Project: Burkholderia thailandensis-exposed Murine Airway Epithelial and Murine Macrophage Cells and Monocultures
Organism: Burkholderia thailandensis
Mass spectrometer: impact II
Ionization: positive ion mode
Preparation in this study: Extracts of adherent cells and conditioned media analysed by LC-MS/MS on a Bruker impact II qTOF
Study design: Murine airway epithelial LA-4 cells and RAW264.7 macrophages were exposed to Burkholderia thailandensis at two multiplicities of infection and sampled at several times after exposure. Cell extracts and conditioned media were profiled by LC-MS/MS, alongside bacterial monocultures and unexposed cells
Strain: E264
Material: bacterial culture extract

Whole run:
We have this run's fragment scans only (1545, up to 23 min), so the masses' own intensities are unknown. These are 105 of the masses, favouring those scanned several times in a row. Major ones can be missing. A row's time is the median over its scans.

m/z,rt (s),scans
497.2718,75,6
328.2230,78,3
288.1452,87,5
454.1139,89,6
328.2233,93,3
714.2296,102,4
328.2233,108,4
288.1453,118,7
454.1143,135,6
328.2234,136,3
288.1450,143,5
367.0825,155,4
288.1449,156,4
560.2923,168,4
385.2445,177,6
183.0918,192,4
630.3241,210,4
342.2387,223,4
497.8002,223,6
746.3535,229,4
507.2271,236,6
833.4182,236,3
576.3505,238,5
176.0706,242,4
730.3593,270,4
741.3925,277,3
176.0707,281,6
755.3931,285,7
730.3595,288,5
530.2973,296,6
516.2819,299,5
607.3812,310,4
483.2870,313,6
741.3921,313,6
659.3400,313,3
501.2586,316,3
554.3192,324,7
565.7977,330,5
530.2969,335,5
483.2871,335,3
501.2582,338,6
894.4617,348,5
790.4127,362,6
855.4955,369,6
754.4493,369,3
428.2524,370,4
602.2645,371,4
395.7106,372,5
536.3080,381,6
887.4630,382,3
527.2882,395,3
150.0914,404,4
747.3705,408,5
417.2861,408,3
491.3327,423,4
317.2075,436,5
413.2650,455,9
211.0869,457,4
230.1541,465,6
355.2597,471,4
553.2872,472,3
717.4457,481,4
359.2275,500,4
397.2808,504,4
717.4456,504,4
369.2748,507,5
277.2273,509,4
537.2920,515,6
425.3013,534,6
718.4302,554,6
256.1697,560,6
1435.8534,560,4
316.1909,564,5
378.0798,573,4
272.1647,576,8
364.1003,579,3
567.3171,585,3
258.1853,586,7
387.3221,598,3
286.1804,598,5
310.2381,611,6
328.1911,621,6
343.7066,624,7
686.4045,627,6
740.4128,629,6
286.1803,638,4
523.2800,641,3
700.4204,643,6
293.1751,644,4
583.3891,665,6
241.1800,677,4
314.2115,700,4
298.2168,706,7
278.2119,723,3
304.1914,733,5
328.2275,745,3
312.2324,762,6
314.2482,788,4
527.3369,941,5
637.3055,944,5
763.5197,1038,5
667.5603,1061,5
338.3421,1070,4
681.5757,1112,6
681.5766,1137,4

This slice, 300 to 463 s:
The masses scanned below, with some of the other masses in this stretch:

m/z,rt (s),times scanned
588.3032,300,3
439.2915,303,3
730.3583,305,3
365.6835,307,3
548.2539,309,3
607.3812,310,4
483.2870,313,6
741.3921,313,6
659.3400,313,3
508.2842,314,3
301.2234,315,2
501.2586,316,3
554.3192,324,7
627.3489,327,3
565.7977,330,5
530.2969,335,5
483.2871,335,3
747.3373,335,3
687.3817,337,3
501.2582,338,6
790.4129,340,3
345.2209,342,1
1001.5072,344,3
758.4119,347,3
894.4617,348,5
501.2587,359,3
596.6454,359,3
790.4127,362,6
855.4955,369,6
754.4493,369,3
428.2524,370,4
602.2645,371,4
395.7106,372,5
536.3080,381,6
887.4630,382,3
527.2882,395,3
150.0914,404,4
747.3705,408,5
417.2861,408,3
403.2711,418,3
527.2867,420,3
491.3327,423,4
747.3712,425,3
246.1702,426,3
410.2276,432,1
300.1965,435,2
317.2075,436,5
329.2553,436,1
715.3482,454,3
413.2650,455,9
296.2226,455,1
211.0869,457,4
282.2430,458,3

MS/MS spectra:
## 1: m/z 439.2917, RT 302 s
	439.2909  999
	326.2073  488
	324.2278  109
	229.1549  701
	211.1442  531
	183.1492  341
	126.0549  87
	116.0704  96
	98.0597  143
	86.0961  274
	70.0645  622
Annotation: Ion C22H39N4O5+, likely [M+H]+ of C22H38N4O5; structure open. Estimated probability 1.00. Likely class: Polypeptides.
Peak assignments:
  439.2909 C22H39N4O5+ precursor
  326.2073 C16H28N3O4+
  324.2278 C17H30N3O3+
  229.1549 C11H21N2O3+
  211.1442 C11H19N2O2+
  183.1492 C10H19N2O+
  126.0549 C6H8NO2+
  116.0704 C5H10NO2+
  98.0597 C5H8NO+
  86.0961 C5H12N+
  70.0645 C4H8N+
Ranked candidates for C22H38N4O5 [M+H]+:
  CC(C)CC(N)C(=O)N1CCCC1C(=O)N1CCCC1C(=O)NC(CC(C)C)C(=O)O 0.04
  CCC(C)C(NC(=O)C1CCCN1C(=O)C1CCCN1C(=O)C(N)CC(C)C)C(=O)O (in silico) 0.04
  CCC(C)C(N)C(=O)N1CCCC1C(=O)N1CCCC1C(=O)NC(C(=O)O)C(C)CC (in silico) 0.03
  CCC(C)C(N)C(=O)N1CCCC1C(=O)N1CCCC1C(=O)NC(CC(C)C)C(=O)O (in silico) 0.03
  other 0.86

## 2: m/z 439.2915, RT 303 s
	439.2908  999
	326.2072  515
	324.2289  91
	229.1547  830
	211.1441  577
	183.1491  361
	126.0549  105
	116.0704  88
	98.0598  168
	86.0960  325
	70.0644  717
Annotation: Ion C22H39N4O5+, likely [M+H]+ of C22H38N4O5; structure open. Estimated probability 1.00.
Peak assignments:
  439.2908 C22H39N4O5+ precursor
  326.2072 C16H28N3O4+
  324.2289 C17H30N3O3+
  229.1547 C11H21N2O3+
  211.1441 C11H19N2O2+
  183.1491 C10H19N2O+
  126.0549 C6H8NO2+
  116.0704 C5H10NO2+
  98.0598 C5H8NO+
  86.0960 C5H12N+
  70.0644 C4H8N+
Ranked candidates for C22H38N4O5 [M+H]+:
  CC(C)CC(N)C(=O)N1CCCC1C(=O)N1CCCC1C(=O)NC(CC(C)C)C(=O)O 0.04
  CCC(C)C(NC(=O)C1CCCN1C(=O)C1CCCN1C(=O)C(N)CC(C)C)C(=O)O (in silico) 0.04
  CCC(C)C(N)C(=O)N1CCCC1C(=O)N1CCCC1C(=O)NC(C(=O)O)C(C)CC (in silico) 0.03
  CCC(C)C(N)C(=O)N1CCCC1C(=O)N1CCCC1C(=O)NC(CC(C)C)C(=O)O (in silico) 0.03
  other 0.86

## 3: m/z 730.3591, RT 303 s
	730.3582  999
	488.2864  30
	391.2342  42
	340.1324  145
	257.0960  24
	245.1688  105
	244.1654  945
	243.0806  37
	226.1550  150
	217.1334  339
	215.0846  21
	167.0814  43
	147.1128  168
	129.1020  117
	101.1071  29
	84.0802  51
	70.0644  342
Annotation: Ion C35H52N7O8S+, likely [M+H]+ of C35H51N7O8S; structure open. Estimated probability 0.99. Likely class: Carboxylic acids and derivatives.
Peak assignments:
  730.3582 C35H52N7O8S+ precursor
  340.1324 C15H22N3O4S+
  244.1654 C11H22N3O3+
  226.1550 C11H20N3O2+
  217.1334 C13H17N2O+
  167.0814 C8H11N2O2+
  147.1128 C6H15N2O2+
  129.1020 C6H13N2O+
  84.0802 C5H10N+
  70.0644 C4H8N+

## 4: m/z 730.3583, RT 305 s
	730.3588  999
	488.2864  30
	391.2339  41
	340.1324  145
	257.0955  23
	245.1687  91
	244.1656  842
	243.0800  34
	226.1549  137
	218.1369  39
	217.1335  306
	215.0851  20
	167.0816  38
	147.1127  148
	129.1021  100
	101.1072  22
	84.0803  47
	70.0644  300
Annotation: Ion C35H52N7O8S+, likely [M+H]+ of C35H51N7O8S; structure open. Estimated probability 0.99. Likely class: Carboxylic acids and derivatives.
Peak assignments:
  730.3588 C35H52N7O8S+ precursor
  244.1656 C11H22N3O3+
  226.1549 C11H20N3O2+
  217.1335 C13H17N2O+
  167.0816 C8H11N2O2+
  147.1127 C6H15N2O2+
  129.1021 C6H13N2O+
  84.0803 C5H10N+
  70.0644 C4H8N+

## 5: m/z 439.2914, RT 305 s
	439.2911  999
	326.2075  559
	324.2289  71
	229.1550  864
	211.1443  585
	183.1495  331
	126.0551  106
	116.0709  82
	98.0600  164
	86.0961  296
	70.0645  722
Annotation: Ion C22H39N4O5+, likely [M+H]+ of C22H38N4O5; structure open. Estimated probability 1.00. Likely class: Polypeptides.
Peak assignments:
  439.2911 C22H39N4O5+ precursor
  326.2075 C16H28N3O4+
  324.2289 C17H30N3O3+
  229.1550 C11H21N2O3+
  211.1443 C11H19N2O2+
  183.1495 C10H19N2O+
  126.0551 C6H8NO2+
  116.0709 C5H10NO2+
  98.0600 C5H8NO+
  86.0961 C5H12N+
  70.0645 C4H8N+
Ranked candidates for C22H38N4O5 [M+H]+:
  CC(C)CC(N)C(=O)N1CCCC1C(=O)N1CCCC1C(=O)NC(CC(C)C)C(=O)O 0.04
  CCC(C)C(NC(=O)C1CCCN1C(=O)C1CCCN1C(=O)C(N)CC(C)C)C(=O)O (in silico) 0.04
  CCC(C)C(N)C(=O)N1CCCC1C(=O)N1CCCC1C(=O)NC(C(=O)O)C(C)CC (in silico) 0.03
  CCC(C)C(N)C(=O)N1CCCC1C(=O)N1CCCC1C(=O)NC(CC(C)C)C(=O)O (in silico) 0.03
  other 0.86

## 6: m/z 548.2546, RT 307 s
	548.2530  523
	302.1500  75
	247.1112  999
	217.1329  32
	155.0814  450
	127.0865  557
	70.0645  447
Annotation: Ion C26H38N5O6S+, likely [M+H]+ of C26H37N5O6S; structure open. Estimated probability 0.99. Likely class: Polypeptides.
Peak assignments:
  548.2530 C26H38N5O6S+ precursor
  155.0814 C7H11N2O2+
  127.0865 C6H11N2O+
  70.0645 C4H8N+
Ranked candidates for C26H37N5O6S [M+H]+:
  CSCCC(NC(=O)C1CCCN1C(=O)C(Cc1ccccc1)NC(=O)C1CCCN1C(=O)CN)C(=O)O (in silico) 0.22
  other 0.78

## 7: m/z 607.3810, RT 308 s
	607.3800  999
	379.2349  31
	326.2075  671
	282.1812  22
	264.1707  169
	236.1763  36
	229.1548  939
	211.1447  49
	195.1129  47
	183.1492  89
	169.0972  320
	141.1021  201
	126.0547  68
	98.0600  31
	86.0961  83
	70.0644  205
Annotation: Ion C30H51N6O7+, likely [M+H]+ of C30H50N6O7; structure open. Estimated probability 0.98. Likely class: Polypeptides.
Peak assignments:
  607.3800 C30H51N6O7+ precursor
  326.2075 C16H28N3O4+
  264.1707 C14H22N3O2+
  229.1548 C11H21N2O3+
  211.1447 C11H19N2O2+
  195.1129 C10H15N2O2+
  183.1492 C10H19N2O+
  169.0972 C8H13N2O2+
  141.1021 C7H13N2O+
  126.0547 C6H8NO2+
  86.0961 C5H12N+
  70.0644 C4H8N+

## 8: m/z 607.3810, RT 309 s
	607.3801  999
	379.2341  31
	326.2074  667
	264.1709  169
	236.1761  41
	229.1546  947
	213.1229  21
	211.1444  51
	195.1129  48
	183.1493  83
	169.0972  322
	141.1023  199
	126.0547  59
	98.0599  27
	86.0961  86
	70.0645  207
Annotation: Ion C30H51N6O7+, likely [M+H]+ of C30H50N6O7; structure open. Estimated probability 0.98. Likely class: Polypeptides.
Peak assignments:
  607.3801 C30H51N6O7+ precursor
  326.2074 C16H28N3O4+
  264.1709 C14H22N3O2+
  236.1761 C13H22N3O+
  229.1546 C11H21N2O3+
  211.1444 C11H19N2O2+
  195.1129 C10H15N2O2+
  183.1493 C10H19N2O+
  169.0972 C8H13N2O2+
  141.1023 C7H13N2O+
  126.0547 C6H8NO2+
  86.0961 C5H12N+
  70.0645 C4H8N+

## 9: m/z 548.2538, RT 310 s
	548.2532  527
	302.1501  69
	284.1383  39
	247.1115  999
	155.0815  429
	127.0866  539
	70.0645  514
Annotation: Ion C26H38N5O6S+, likely [M+H]+ of C26H37N5O6S; structure open. Estimated probability 0.99.
Peak assignments:
  548.2532 C26H38N5O6S+ precursor
  155.0815 C7H11N2O2+
  127.0866 C6H11N2O+
  70.0645 C4H8N+
Ranked candidates for C26H37N5O6S [M+H]+:
  CSCCC(NC(=O)C1CCCN1C(=O)C(Cc1ccccc1)NC(=O)C1CCCN1C(=O)CN)C(=O)O (in silico) 0.22
  other 0.78

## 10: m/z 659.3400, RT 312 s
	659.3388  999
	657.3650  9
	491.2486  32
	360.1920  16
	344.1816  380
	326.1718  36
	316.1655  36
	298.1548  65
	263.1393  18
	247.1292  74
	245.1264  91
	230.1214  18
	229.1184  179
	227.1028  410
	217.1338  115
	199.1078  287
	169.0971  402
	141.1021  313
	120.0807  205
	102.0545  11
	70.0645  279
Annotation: Ion C32H47N6O9+, likely [M+H]+ of C32H46N6O9; structure open. Estimated probability 0.99.
Peak assignments:
  659.3388 C32H47N6O9+ precursor
  344.1816 C15H26N3O6+
  326.1718 C15H24N3O5+
  316.1655 C17H22N3O3+
  298.1548 C17H20N3O2+
  263.1393 C14H19N2O3+
  247.1292 C10H19N2O5+
  229.1184 C10H17N2O4+
  227.1028 C10H15N2O4+
  217.1338 C13H17N2O+
  199.1078 C9H15N2O3+
  169.0971 C8H13N2O2+
  141.1021 C7H13N2O+
  120.0807 C8H10N+
  70.0645 C4H8N+
Ranked candidates for C32H46N6O9 [M+H]+:
  CC(N)C(=O)N1CCCC1C(=O)NC(Cc1ccccc1)C(=O)N1CCCC1C(=O)NC(CCC(=O)O)C(=O)NC(C(=O)O)C(C)C (in silico) 0.24
  other 0.76

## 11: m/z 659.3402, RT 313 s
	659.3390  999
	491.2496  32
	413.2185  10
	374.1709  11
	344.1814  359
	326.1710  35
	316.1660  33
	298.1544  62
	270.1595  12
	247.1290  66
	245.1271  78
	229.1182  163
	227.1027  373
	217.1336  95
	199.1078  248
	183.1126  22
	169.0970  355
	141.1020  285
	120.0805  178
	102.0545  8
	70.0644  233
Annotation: Ion C32H47N6O9+, likely [M+H]+ of C32H46N6O9; structure open. Estimated probability 1.00. Likely class: Carboxylic acids and derivatives.
Peak assignments:
  659.3390 C32H47N6O9+ precursor
  491.2496 C24H35N4O7+
  344.1814 C15H26N3O6+
  326.1710 C15H24N3O5+
  316.1660 C17H22N3O3+
  298.1544 C15H18N6O+•
  247.1290 C10H19N2O5+
  245.1271 C12H15N5O+•
  229.1182 C10H17N2O4+
  227.1027 C10H15N2O4+
  217.1336 C13H17N2O+
  199.1078 C9H15N2O3+
  183.1126 C9H15N2O2+
  169.0970 C8H13N2O2+
  141.1020 C7H13N2O+
  120.0805 C8H10N+
  70.0644 C4H8N+
Ranked candidates for C32H46N6O9 [M+H]+:
  CC(N)C(=O)N1CCCC1C(=O)NC(Cc1ccccc1)C(=O)N1CCCC1C(=O)NC(CCC(=O)O)C(=O)NC(C(=O)O)C(C)C (in silico) 0.24
  other 0.76

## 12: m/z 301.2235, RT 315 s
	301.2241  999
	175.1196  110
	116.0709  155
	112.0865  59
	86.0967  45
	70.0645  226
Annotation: Ion C14H29N4O3+, likely [M+H]+ of C14H28N4O3; structure open. Estimated probability 0.99. Likely class: Carboxylic acids and derivatives.
Peak assignments:
  301.2241 C14H29N4O3+ precursor
  175.1196 C6H15N4O2+
  116.0709 C5H10NO2+
  112.0865 C5H10N3+
  86.0967 C5H12N+
  70.0645 C4H8N+
Ranked candidates for C14H28N4O3 [M+H]+:
  CCCCCCCC(=O)OC(=O)C(N)CCCN=C(N)N 0.13
  other 0.87

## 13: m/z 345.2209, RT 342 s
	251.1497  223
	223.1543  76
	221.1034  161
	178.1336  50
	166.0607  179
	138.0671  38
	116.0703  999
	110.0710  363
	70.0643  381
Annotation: Low-mass fragments fit 116.0703 C5H10NO2+, 110.0710 C5H8N3+. Possible markers: 110.0710 (histidine immonium). Formula: undetermined. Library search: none.

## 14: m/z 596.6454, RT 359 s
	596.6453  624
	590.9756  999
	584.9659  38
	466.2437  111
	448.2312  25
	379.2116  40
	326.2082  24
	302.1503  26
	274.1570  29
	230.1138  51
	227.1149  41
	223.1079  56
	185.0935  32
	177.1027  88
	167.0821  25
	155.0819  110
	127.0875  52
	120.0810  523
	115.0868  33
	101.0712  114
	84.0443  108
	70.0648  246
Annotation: Low-mass fragments fit 155.0819 C7H11N2O2+, 120.0810 C8H10N+, 101.0712 C4H9N2O+, 84.0443 C4H6NO+, 70.0648 C4H8N+. Possible markers: 120.0810 (phenylalanine immonium), 70.0648 (proline immonium). Formula: undetermined. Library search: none.

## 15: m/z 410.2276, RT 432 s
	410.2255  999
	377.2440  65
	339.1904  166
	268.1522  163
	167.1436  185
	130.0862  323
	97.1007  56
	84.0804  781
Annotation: Best ion formula, uncertain: C18H33N3NaO6+. Estimated probability 0.58.
Peak assignments:
  410.2255 C18H33N3NaO6+ precursor
  339.1904 C15H28N2NaO5+ (C3H5NO lost)
  268.1522 C12H23NNaO4+
  167.1436 C11H19O+
  130.0862 C6H12NO2+
  97.1007 C7H13+
  84.0804 C5H10N+

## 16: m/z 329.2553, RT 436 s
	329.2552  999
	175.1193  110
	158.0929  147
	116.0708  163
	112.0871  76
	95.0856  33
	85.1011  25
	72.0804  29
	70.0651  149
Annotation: Ion C16H33N4O3+, likely [M+H]+ of C16H32N4O3; structure open. Estimated probability 0.99. Likely class: Carboxylic acids and derivatives.
Peak assignments:
  329.2552 C16H33N4O3+ precursor
  175.1193 C6H15N4O2+
  158.0929 C6H12N3O2+
  116.0708 C5H10NO2+
  112.0871 C5H10N3+
  95.0856 C7H11+
  85.1011 C6H13+
  72.0804 C4H10N+
  70.0651 C4H8N+

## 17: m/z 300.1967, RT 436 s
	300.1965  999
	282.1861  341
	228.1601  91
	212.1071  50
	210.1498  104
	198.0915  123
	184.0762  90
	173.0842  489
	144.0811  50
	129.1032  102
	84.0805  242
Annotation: Ion C19H26NO2+, likely [M+H]+ of C19H25NO2; structure open. Estimated probability 0.94. Likely class: Quinolines and derivatives.
Peak assignments:
  300.1965 C19H26NO2+ precursor
  282.1861 C19H24NO+ (H2O lost)
  212.1071 C14H14NO+ (C5H12O lost)
  210.1498 C12H20NO2+ (C7H6 lost)
  198.0915 C13H12NO+
  184.0762 C12H10NO+
  173.0842 C11H11NO+•
  144.0811 C10H10N+
  84.0805 C5H10N+
Ranked candidates for C19H25NO2 [M+H]+:
  1-hydroxy-3-methyl-2-[(E)-non-2-enyl]quinolin-4-one, CCCCCCC=CCc1c(C)c(=O)c2ccccc2n1O 0.29
  2-[(E)-1-hydroxynon-2-enyl]-3-methyl-1H-quinolin-4-one, CCCCCCC=CC(O)c1[nH]c2ccccc2c(=O)c1C 0.08
  other 0.63

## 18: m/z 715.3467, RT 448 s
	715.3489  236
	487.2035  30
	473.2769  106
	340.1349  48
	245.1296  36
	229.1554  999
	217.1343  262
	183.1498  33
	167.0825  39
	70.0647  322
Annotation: Ion C35H51N6O8S+, likely [M+H]+ of C35H50N6O8S; structure open. Estimated probability 0.92. Likely class: Polypeptides.
Peak assignments:
  715.3489 C35H51N6O8S+ precursor
  229.1554 C11H21N2O3+
  217.1343 C13H17N2O+
  70.0647 C4H8N+

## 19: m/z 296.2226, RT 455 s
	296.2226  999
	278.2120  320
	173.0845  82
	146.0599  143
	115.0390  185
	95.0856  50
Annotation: Best ion formula, uncertain: C17H30NO3+. Estimated probability 0.70.
Peak assignments:
  296.2226 C17H30NO3+ precursor
  278.2120 C17H28NO2+ (H2O lost)
  146.0599 C9H8NO+
  115.0390 C5H7O3+
  95.0856 C7H11+

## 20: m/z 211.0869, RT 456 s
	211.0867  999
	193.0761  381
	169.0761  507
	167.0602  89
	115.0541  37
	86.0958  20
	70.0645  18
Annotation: [M+H]+ of C13H10N2O: 1-acetyl beta carboline, CC(=O)c1nccc2c1[nH]c1ccccc12. Estimated probability 0.92.
Peak assignments:
  211.0867 C13H11N2O+ precursor
  193.0761 C13H9N2+ (H2O lost)
  169.0761 C11H9N2+ (C2H2O lost)
  167.0602 C11H7N2+ (C2H4O lost)
  115.0541 C9H7+ (C4H4N2O lost)
Ranked candidates for C13H10N2O [M+H]+:
  1-acetyl beta carboline, CC(=O)c1nccc2c1[nH]c1ccccc12 0.92
  other 0.08

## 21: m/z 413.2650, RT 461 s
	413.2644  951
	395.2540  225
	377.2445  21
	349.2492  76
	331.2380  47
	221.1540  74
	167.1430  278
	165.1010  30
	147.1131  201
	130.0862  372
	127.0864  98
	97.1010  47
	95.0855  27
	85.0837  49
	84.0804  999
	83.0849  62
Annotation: Ion C21H37N2O6+, likely [M+H]+ of C21H36N2O6; structure open. Estimated probability 0.97. Likely class: Carboxylic acids and derivatives.
Peak assignments:
  413.2644 C21H37N2O6+ precursor
  395.2540 C21H35N2O5+ (H2O lost)
  349.2492 C20H33N2O3+ (CH2O2 + H2O lost)
  331.2380 C20H31N2O2+
  221.1540 C14H21O2+
  167.1430 C11H19O+
  147.1131 C6H15N2O2+
  130.0862 C6H12NO2+
  127.0864 C6H11N2O+
  97.1010 C7H13+
  84.0804 C5H10N+
  83.0849 C6H11+

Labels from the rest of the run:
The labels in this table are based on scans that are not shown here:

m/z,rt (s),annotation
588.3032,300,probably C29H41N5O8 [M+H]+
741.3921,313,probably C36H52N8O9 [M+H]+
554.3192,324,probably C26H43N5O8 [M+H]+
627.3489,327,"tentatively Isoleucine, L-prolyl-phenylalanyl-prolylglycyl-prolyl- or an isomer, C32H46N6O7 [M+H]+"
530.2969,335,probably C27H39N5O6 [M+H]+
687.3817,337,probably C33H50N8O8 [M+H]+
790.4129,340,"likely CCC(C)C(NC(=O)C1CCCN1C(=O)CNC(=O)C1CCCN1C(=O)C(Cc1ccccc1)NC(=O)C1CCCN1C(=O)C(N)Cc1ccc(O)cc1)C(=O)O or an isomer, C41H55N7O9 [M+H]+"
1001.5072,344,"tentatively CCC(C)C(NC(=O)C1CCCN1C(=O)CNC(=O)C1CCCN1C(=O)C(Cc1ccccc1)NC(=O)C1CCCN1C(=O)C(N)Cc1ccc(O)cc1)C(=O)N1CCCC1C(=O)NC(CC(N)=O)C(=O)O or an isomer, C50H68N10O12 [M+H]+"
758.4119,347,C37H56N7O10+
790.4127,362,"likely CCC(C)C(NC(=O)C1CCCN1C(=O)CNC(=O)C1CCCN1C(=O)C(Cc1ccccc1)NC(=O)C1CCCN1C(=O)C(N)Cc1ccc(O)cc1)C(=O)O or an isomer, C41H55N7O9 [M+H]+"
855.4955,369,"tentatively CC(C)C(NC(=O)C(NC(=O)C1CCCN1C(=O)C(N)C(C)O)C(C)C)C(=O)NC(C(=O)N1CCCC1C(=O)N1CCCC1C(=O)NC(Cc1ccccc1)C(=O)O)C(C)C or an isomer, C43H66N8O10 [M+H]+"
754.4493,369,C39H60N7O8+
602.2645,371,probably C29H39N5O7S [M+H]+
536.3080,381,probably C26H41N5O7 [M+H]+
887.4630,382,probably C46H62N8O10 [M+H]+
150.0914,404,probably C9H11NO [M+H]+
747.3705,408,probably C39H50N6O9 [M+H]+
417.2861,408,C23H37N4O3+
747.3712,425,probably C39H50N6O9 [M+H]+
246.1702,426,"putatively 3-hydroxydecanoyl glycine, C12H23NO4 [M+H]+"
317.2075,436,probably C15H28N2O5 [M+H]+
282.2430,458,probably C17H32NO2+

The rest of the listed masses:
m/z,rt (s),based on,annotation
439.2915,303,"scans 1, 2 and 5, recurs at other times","probably C22H38N4O5 [M+H]+ (perhaps background, or a peak's tail)"
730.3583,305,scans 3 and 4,probably C35H51N7O8S [M+H]+
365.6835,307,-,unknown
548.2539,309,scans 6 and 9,probably C26H37N5O6S [M+H]+
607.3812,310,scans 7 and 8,probably C30H50N6O7 [M+H]+
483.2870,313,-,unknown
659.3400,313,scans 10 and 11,probably C32H46N6O9 [M+H]+
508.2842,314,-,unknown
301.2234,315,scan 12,probably C14H28N4O3 [M+H]+
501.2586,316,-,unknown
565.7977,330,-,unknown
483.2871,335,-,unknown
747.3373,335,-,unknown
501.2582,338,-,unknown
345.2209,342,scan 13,unknown
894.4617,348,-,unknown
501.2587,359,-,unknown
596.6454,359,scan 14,unknown
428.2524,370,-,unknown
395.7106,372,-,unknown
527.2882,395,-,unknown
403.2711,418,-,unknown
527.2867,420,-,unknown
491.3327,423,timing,probably [2M+H]+ of the molecule that gives 246.1702 (putatively 3-hydroxydecanoyl glycine)
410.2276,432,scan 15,tentatively C18H33N3NaO6+
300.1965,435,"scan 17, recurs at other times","probably C19H25NO2 [M+H]+ (perhaps background, or a peak's tail)"
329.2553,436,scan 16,probably C16H32N4O3 [M+H]+
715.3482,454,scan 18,probably C35H50N6O8S [M+H]+
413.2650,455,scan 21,probably C21H36N2O6 [M+H]+
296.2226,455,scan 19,tentatively C17H30NO3+
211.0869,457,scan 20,"1-acetyl beta carboline, C13H10N2O [M+H]+"

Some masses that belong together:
- At 426 s, 2 masses probably come from one molecule, putatively 3-hydroxydecanoyl glycine (C12H23NO4): 246.1702 [M+H]+ and 491.3327 [2M+H]+.